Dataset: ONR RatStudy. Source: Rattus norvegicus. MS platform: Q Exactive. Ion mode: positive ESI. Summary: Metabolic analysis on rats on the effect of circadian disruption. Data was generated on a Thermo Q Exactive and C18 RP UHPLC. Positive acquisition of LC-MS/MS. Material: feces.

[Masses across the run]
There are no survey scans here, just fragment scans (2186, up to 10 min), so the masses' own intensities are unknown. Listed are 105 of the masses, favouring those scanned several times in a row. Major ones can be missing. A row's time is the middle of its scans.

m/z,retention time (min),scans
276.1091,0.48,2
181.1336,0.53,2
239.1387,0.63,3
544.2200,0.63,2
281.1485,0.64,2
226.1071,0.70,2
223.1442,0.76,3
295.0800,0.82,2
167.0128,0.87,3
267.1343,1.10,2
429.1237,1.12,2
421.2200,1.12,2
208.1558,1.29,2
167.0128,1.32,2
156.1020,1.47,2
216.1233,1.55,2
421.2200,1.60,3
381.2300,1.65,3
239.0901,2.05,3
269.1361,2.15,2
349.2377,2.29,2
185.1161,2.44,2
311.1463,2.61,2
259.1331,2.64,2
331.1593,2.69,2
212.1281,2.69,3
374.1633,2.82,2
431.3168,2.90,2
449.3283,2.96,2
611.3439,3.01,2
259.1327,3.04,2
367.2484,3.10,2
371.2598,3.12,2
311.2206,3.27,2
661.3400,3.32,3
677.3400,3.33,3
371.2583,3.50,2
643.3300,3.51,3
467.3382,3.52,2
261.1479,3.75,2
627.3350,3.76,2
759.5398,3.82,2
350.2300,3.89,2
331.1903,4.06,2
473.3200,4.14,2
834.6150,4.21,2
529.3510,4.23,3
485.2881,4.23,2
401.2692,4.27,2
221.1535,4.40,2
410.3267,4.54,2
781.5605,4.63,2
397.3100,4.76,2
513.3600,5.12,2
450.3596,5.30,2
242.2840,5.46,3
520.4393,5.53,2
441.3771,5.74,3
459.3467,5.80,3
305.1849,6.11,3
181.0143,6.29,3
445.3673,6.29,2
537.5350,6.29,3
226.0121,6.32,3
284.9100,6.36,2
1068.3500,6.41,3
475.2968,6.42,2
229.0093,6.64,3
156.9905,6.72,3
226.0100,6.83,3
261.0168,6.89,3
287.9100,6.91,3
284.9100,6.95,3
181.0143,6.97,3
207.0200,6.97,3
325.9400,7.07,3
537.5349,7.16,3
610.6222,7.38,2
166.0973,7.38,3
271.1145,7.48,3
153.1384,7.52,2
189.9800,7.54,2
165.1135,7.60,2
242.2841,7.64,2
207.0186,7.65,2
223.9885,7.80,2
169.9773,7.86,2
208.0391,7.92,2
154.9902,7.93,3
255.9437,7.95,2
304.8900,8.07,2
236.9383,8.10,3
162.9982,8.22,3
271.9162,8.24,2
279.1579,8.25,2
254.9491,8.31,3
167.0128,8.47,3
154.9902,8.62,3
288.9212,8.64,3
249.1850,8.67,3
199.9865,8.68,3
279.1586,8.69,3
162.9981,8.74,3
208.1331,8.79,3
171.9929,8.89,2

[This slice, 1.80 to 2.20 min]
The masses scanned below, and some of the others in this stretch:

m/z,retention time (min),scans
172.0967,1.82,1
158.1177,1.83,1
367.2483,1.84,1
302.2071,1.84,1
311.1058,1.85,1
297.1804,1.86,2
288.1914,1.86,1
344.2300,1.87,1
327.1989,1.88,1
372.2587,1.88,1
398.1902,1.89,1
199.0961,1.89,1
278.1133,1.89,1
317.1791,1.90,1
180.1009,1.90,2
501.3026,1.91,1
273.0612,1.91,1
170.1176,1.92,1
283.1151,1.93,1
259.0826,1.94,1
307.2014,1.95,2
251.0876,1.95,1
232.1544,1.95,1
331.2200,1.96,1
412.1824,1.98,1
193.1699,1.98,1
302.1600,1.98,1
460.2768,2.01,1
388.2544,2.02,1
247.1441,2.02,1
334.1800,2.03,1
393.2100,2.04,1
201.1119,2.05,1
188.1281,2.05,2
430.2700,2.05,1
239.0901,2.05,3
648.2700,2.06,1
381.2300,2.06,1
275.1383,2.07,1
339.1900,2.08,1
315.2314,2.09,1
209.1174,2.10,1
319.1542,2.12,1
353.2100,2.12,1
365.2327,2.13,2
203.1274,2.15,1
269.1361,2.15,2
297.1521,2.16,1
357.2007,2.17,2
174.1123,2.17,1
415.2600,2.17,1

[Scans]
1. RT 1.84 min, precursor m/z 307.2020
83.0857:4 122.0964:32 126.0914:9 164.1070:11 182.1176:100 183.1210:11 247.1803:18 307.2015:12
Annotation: Ion formula probably C17H27N2O3+.
Assigned peaks:
83.0857 = C6H11+
122.0964 = C8H12N+
126.0914 = C7H12NO+
164.1070 = C10H14NO+
182.1176 = C10H16NO2+
247.1803 = C15H23N2O+
307.2015 = C17H27N2O3+ precursor

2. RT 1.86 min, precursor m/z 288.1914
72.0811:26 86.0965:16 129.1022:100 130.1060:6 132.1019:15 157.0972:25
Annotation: C13H26N3O4+; most likely C13H25N3O4 as [M+H]+. No structure assigned.
Structure candidates for C13H25N3O4 [M+H]+, most likely first:
Gly-Val-Leu, CC(C)CC(NC(=O)C(NC(=O)CN)C(C)C)C(=O)O, p=32%
Gly-Val-Ile, CCC(C)C(NC(=O)C(NC(=O)CN)C(C)C)C(=O)O, p=7%
none of these, p=61%
Assigned peaks:
72.0811 = C4H10N+
86.0965 = C5H12N+
129.1022 = C6H13N2O+
132.1019 = C6H14NO2+
157.0972 = C7H13N2O2+

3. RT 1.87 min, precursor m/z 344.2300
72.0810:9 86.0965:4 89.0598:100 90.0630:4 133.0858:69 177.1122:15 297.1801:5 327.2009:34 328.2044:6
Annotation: [M+NH4]+ of C14H30O8; best candidate, uncertain: heptaethylene glycol, OCCOCCOCCOCCOCCOCCOCCO.
Structure candidates for C14H30O8 [M+NH4]+, most likely first:
heptaethylene glycol, OCCOCCOCCOCCOCCOCCOCCO, p=69%
none of these, p=31%
Assigned peaks:
89.0598 = C4H9O2+
177.1122 = C8H17O4+
327.2009 = C14H31O8+

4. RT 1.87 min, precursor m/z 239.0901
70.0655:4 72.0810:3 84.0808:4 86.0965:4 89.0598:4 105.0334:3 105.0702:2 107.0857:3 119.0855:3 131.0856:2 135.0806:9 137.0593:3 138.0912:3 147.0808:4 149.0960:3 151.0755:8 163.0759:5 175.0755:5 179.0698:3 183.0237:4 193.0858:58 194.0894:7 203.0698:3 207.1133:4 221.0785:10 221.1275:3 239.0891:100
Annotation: Losses from the precursor: H2O to 221.0785, CH2O2 to 193.0858. Ranked ion formulas (unconfirmed): C12H15O5+, score 0.87. If right, neutral C12H14O5, [M+H]+. If C12H15O5+: assigned product ions: 203.0698 C12H11O3+, 193.0858 C11H13O3+, 179.0698 C10H11O3+, 175.0755 C11H11O2+, 163.0759 C10H11O2+, 151.0755 C9H11O2+, 149.0960 C10H13O+, 147.0808 C10H11O+, 137.0593 C8H9O2+, 135.0806 C9H11O+, 131.0856 C10H11+, 119.0855 C9H11+, 107.0857 C8H11+, 105.0702 C8H9+, 105.0334 C7H5O+, 89.0598 C4H9O2+. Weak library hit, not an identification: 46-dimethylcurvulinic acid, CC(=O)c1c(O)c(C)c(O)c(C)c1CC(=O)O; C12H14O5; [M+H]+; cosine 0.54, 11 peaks. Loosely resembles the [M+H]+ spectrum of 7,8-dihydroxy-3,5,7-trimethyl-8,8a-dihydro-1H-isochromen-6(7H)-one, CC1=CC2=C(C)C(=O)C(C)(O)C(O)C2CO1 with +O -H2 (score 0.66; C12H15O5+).

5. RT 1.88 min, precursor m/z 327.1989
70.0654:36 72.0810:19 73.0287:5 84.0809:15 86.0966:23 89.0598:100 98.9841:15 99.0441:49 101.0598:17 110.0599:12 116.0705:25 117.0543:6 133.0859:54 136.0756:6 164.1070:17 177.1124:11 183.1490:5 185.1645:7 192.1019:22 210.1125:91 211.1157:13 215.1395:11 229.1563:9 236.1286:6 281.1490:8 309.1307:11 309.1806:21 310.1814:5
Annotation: Small ions: 117.0543 C5H9O3+, 116.0705 C5H10NO2+, 89.0598 C4H9O2+, 86.0966 C5H12N+, 84.0809 C5H10N+, 73.0287 C3H5O2+, 72.0810 C4H10N+, 70.0654 C4H8N+. Possible markers: 89.0598 (polyethylene glycol unit), 86.0966 (leucine or isoleucine immonium), 70.0654 (proline immonium). No confident formula. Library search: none.

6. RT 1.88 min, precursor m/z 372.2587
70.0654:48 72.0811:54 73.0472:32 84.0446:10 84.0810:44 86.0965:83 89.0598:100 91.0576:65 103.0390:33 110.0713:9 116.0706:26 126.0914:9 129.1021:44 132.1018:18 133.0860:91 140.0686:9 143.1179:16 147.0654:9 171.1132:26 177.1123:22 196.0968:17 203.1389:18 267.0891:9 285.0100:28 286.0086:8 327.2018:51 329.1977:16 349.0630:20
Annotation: Ion formula C16H38NO8+; adduct and structure open. A better scan would help confirm this.
Assigned peaks:
89.0598 = C4H9O2+
103.0390 = C4H7O3+
147.0654 = C6H11O4+
177.1123 = C8H17O4+
196.0968 = C10H14NO3+
327.2018 = C14H31O8+

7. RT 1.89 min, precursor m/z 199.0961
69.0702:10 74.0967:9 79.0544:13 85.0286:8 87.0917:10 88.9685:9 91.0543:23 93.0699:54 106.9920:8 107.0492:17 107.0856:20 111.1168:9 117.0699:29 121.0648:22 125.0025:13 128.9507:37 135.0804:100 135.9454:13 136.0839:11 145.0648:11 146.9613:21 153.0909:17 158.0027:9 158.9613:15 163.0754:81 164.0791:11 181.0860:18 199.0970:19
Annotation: C10H15O4+; most likely C10H14O4 as [M+H]+. No structure assigned.
Assigned peaks:
69.0702 = C5H9+
79.0544 = C6H7+
85.0286 = C4H5O2+
91.0543 = C7H7+
93.0699 = C7H9+
107.0492 = C7H7O+
107.0856 = C8H11+
111.1168 = C8H15+
117.0699 = C9H9+
121.0648 = C8H9O+
135.0804 = C9H11O+
145.0648 = C10H9O+
153.0909 = C9H13O2+
163.0754 = C10H11O2+
181.0860 = C10H13O3+
199.0970 = C10H15O4+ precursor

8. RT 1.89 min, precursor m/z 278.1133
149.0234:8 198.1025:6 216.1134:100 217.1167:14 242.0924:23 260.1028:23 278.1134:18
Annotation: C13H16N3O4+; most likely C13H15N3O4 as [M+H]+. No structure assigned.
Assigned peaks:
149.0234 = C8H5O3+
198.1025 = C12H12N3+
216.1134 = C12H14N3O+
242.0924 = C13H12N3O2+
260.1028 = C13H14N3O3+
278.1134 = C13H16N3O4+ precursor

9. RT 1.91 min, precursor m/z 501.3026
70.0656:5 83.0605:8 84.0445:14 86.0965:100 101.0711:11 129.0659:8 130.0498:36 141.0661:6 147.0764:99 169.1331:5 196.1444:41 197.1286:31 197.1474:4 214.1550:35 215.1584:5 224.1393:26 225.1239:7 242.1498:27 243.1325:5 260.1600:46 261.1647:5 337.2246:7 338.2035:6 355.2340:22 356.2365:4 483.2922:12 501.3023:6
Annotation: C22H41N6O7+; most likely C22H40N6O7 as [M+H]+. No structure assigned. Likely class: Polypeptides.
Structure candidates for C22H40N6O7 [M+H]+, most likely first:
CC(C)CC(NC(=O)C(N)CCC(N)=O)C(=O)NC(CC(C)C)C(=O)NC(CCC(N)=O)C(=O)O (in silico), p=11%
CCC(C)C(NC(=O)C(N)CCC(N)=O)C(=O)NC(CC(C)C)C(=O)NC(CCC(N)=O)C(=O)O (in silico), p=4%
none of these, p=85%
Assigned peaks:
70.0656 = C4H8N+
83.0605 = C4H7N2+
84.0445 = C4H6NO+
86.0965 = C5H12N+
101.0711 = C4H9N2O+
129.0659 = C5H9N2O2+
130.0498 = C5H8NO3+
141.0661 = C6H9N2O2+
147.0764 = C5H11N2O3+
169.1331 = C9H17N2O+
196.1444 = C10H18N3O+
197.1286 = C10H17N2O2+
214.1550 = C10H20N3O2+
224.1393 = C11H18N3O2+
225.1239 = C11H17N2O3+
242.1498 = C11H20N3O3+
260.1600 = C11H22N3O4+
338.2035 = C12H28N5O6+
355.2340 = C17H31N4O4+
483.2922 = C22H39N6O6+
501.3023 = C22H41N6O7+ precursor

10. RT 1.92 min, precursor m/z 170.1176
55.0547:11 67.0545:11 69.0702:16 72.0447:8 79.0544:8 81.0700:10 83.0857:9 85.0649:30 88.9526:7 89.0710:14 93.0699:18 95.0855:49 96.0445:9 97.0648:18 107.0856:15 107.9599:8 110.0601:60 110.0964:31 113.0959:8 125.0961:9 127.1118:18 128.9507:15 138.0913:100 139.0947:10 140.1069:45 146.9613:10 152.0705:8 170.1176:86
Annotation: C9H16NO2+; most likely C9H15NO2 as [M+H]+. No structure assigned.
Assigned peaks:
55.0547 = C4H7+
67.0545 = C5H7+
69.0702 = C5H9+
72.0447 = C3H6NO+
79.0544 = C6H7+
81.0700 = C6H9+
83.0857 = C6H11+
85.0649 = C5H9O+
93.0699 = C7H9+
95.0855 = C7H11+
96.0445 = C5H6NO+
97.0648 = C6H9O+
107.0856 = C8H11+
110.0601 = C6H8NO+
110.0964 = C7H12N+
113.0959 = C7H13O+
125.0961 = C8H13O+
127.1118 = C8H15O+
138.0913 = C8H12NO+
140.1069 = C8H14NO+
170.1176 = C9H16NO2+ precursor

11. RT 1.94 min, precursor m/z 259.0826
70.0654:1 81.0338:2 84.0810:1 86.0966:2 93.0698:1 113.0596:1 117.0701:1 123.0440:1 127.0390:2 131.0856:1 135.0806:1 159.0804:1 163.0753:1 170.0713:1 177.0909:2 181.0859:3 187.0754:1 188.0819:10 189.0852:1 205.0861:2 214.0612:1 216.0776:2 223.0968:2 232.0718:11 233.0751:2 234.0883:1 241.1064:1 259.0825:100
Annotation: Ion formula C12H11N4O3+; adduct and structure open.
Assigned peaks:
81.0338 = C5H5O+
117.0701 = C9H9+
123.0440 = C7H7O2+
127.0390 = C6H7O3+
131.0856 = C10H11+
135.0806 = C9H11O+
163.0753 = C10H11O2+
170.0713 = C10H8N3+
177.0909 = C9H11N3O+•
188.0819 = C10H10N3O+
205.0861 = C10H11N3O2+•
214.0612 = C11H8N3O2+
216.0776 = C11H10N3O2+
232.0718 = C11H10N3O3+
259.0825 = C12H11N4O3+ precursor

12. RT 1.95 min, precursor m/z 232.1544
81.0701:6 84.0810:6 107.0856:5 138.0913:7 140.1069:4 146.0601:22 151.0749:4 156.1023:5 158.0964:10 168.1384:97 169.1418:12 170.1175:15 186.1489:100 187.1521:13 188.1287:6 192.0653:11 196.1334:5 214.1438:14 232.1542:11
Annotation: Ion formula C11H22NO4+; adduct and structure open.
Assigned peaks:
81.0701 = C6H9+
84.0810 = C5H10N+
107.0856 = C8H11+
138.0913 = C8H12NO+
140.1069 = C8H14NO+
151.0749 = C9H11O2+
156.1023 = C8H14NO2+
168.1384 = C10H18NO+
170.1175 = C9H16NO2+
186.1489 = C10H20NO2+
188.1287 = C9H18NO3+
196.1334 = C11H18NO2+
214.1438 = C11H20NO3+
232.1542 = C11H22NO4+ precursor

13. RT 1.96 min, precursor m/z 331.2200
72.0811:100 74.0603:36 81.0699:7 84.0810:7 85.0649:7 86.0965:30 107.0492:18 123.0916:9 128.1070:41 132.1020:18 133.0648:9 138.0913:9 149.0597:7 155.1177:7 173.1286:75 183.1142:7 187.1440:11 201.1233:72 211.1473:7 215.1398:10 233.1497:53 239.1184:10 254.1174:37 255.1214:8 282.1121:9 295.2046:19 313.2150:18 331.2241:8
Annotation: Small ions: 123.0916 C7H11N2+, 86.0965 C5H12N+, 84.0810 C5H10N+, 81.0699 C6H9+, 74.0603 C3H8NO+, 72.0811 C4H10N+. Possible markers: 86.0965 (leucine or isoleucine immonium). No confident formula. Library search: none.

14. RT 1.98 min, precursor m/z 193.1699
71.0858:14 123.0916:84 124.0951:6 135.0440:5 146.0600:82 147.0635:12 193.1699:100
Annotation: Ion formula C12H21N2+; adduct and structure open.
Assigned peaks:
71.0858 = C5H11+
123.0916 = C7H11N2+
193.1699 = C12H21N2+ precursor

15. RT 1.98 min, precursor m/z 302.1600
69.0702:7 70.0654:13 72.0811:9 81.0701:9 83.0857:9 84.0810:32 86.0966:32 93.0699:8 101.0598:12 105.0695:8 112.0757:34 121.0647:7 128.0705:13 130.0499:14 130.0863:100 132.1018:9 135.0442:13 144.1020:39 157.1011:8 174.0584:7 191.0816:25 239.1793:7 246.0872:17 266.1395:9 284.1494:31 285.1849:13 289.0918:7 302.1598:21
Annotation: C14H24NO6+; most likely C14H23NO6 as [M+H]+. No structure assigned.
Assigned peaks:
69.0702 = C5H9+
70.0654 = C4H8N+
72.0811 = C4H10N+
81.0701 = C6H9+
83.0857 = C6H11+
84.0810 = C5H10N+
86.0966 = C5H12N+
93.0699 = C7H9+
101.0598 = C5H9O2+
105.0695 = C8H9+
112.0757 = C6H10NO+
121.0647 = C8H9O+
128.0705 = C6H10NO2+
130.0499 = C5H8NO3+
130.0863 = C6H12NO2+
132.1018 = C6H14NO2+
135.0442 = C8H7O2+
144.1020 = C7H14NO2+
157.1011 = C12H13+
266.1395 = C14H20NO4+
284.1494 = C14H22NO5+
302.1598 = C14H24NO6+ precursor

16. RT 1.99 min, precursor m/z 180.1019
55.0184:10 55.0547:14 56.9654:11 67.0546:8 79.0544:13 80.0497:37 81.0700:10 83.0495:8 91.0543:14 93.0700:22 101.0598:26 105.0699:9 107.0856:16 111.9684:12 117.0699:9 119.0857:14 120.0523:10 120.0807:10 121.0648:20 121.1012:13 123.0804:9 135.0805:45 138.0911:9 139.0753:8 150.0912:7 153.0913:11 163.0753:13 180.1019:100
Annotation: Ion formula C10H14NO2+; adduct and structure open.
Assigned peaks:
55.0184 = C3H3O+
55.0547 = C4H7+
67.0546 = C5H7+
79.0544 = C6H7+
80.0497 = C5H6N+
81.0700 = C6H9+
83.0495 = C5H7O+
91.0543 = C7H7+
93.0700 = C7H9+
101.0598 = C5H9O2+
105.0699 = C8H9+
107.0856 = C8H11+
117.0699 = C9H9+
119.0857 = C9H11+
120.0807 = C8H10N+
121.0648 = C8H9O+
123.0804 = C8H11O+
135.0805 = C9H11O+
138.0911 = C8H12NO+
139.0753 = C8H11O2+
150.0912 = C9H12NO+
153.0913 = C9H13O2+
163.0753 = C10H11O2+
180.1019 = C10H14NO2+ precursor

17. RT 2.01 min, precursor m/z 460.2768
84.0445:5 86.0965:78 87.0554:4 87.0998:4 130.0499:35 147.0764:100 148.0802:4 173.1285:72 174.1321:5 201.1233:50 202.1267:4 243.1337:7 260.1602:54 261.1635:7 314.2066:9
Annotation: C20H38N5O7+; most likely C20H37N5O7 as [M+H]+. No structure assigned.
Assigned peaks:
84.0445 = C4H6NO+
86.0965 = C5H12N+
87.0554 = C3H7N2O+
130.0499 = C5H8NO3+
147.0764 = C5H11N2O3+
173.1285 = C8H17N2O2+
201.1233 = C9H17N2O3+
243.1337 = C11H19N2O4+
260.1602 = C11H22N3O4+
314.2066 = C15H28N3O4+

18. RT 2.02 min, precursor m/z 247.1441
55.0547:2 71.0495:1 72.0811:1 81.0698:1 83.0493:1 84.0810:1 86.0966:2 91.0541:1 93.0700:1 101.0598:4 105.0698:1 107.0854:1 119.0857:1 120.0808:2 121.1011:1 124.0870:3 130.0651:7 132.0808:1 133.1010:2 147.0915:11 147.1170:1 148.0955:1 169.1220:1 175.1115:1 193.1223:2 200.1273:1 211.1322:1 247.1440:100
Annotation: Ion formula C14H19N2O2+; adduct and structure open.
Assigned peaks:
55.0547 = C4H7+
71.0495 = C4H7O+
72.0811 = C4H10N+
81.0698 = C6H9+
83.0493 = C5H7O+
84.0810 = C5H10N+
86.0966 = C5H12N+
91.0541 = C7H7+
93.0700 = C7H9+
101.0598 = C5H9O2+
105.0698 = C8H9+
107.0854 = C8H11+
119.0857 = C9H11+
120.0808 = C8H10N+
130.0651 = C9H8N+
132.0808 = C9H10N+
147.0915 = C9H11N2+
147.1170 = C11H15+
169.1220 = C10H17O2+
175.1115 = C12H15O+
193.1223 = C12H17O2+
247.1440 = C14H19N2O2+ precursor

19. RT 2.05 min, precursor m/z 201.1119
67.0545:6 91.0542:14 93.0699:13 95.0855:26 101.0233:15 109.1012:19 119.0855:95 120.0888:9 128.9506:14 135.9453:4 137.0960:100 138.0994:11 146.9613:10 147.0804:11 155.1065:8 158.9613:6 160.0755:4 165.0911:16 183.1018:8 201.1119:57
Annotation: Ion formula C10H17O4+; adduct and structure open.
Assigned peaks:
67.0545 = C5H7+
91.0542 = C7H7+
93.0699 = C7H9+
95.0855 = C7H11+
101.0233 = C4H5O3+
109.1012 = C8H13+
119.0855 = C9H11+
137.0960 = C9H13O+
147.0804 = C10H11O+
155.1065 = C9H15O2+
165.0911 = C10H13O2+
183.1018 = C10H15O3+
201.1119 = C10H17O4+ precursor

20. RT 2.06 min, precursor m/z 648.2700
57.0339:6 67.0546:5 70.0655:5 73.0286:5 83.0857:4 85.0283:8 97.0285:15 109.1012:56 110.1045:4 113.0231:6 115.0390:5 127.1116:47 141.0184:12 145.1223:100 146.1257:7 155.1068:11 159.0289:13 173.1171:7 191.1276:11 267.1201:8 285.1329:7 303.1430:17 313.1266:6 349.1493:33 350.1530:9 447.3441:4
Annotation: Small ions: 115.0390 C5H7O3+, 113.0231 C5H5O3+, 109.1012 C8H13+, 85.0283 C4H5O2+, 57.0339 C3H5O+. Ranked ion formulas (unconfirmed): C25H46NO18+, score 0.43. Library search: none.

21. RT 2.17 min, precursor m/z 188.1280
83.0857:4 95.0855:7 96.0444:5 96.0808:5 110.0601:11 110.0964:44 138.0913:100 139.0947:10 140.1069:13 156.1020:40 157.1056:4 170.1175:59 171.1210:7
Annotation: C9H18NO3+; most likely C9H17NO3 as [M+H]+. No structure assigned.
Assigned peaks:
83.0857 = C6H11+
95.0855 = C7H11+
96.0444 = C5H6NO+
96.0808 = C6H10N+
110.0601 = C6H8NO+
110.0964 = C7H12N+
138.0913 = C8H12NO+
140.1069 = C8H14NO+
156.1020 = C8H14NO2+
170.1175 = C9H16NO2+

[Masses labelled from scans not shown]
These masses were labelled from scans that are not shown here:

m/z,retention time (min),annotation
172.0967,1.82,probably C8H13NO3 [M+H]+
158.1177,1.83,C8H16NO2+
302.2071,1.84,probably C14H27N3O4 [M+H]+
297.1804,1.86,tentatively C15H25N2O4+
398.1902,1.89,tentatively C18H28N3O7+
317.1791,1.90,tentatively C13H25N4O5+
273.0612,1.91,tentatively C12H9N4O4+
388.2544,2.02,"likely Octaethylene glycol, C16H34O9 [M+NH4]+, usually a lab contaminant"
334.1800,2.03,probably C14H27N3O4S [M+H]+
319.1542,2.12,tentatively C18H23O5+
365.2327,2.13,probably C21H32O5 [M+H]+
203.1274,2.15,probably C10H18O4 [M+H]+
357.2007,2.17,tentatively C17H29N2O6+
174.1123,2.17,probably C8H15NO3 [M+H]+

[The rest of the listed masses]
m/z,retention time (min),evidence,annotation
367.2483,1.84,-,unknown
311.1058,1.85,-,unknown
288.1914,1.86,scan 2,probably C13H25N3O4 [M+H]+
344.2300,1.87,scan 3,"tentatively heptaethylene glycol, C14H30O8 [M+NH4]+, usually a lab contaminant"
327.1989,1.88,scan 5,unknown
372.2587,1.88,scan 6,probably C16H38NO8+
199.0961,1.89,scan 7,probably C10H14O4 [M+H]+
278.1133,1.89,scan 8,probably C13H15N3O4 [M+H]+
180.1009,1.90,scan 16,C10H14NO2+
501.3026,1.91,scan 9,probably C22H40N6O7 [M+H]+
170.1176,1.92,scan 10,probably C9H15NO2 [M+H]+
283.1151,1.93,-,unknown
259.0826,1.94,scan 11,C12H11N4O3+
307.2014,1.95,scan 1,tentatively C17H27N2O3+
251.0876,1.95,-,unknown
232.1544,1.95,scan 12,C11H22NO4+
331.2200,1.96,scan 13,unknown
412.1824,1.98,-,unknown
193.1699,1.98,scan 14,C12H21N2+
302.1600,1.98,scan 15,probably C14H23NO6 [M+H]+
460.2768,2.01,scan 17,probably C20H37N5O7 [M+H]+
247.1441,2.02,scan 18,C14H19N2O2+
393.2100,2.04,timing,"probably [M+Na]+ of the molecule that gives 388.2544 (likely Octaethylene glycol), usually a lab contaminant"
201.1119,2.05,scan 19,C10H17O4+
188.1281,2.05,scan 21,probably C9H17NO3 [M+H]+
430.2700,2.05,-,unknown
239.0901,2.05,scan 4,unknown
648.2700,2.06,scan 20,unknown
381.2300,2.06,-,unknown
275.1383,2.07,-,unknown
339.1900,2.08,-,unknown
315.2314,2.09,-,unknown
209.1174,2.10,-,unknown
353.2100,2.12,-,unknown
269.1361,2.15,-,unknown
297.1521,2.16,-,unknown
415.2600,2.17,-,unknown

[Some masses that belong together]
- At 2.02 min, 2 masses probably come from one molecule, likely Octaethylene glycol (C16H34O9), usually a lab contaminant: 388.2544 [M+NH4]+ and 393.2100 [M+Na]+.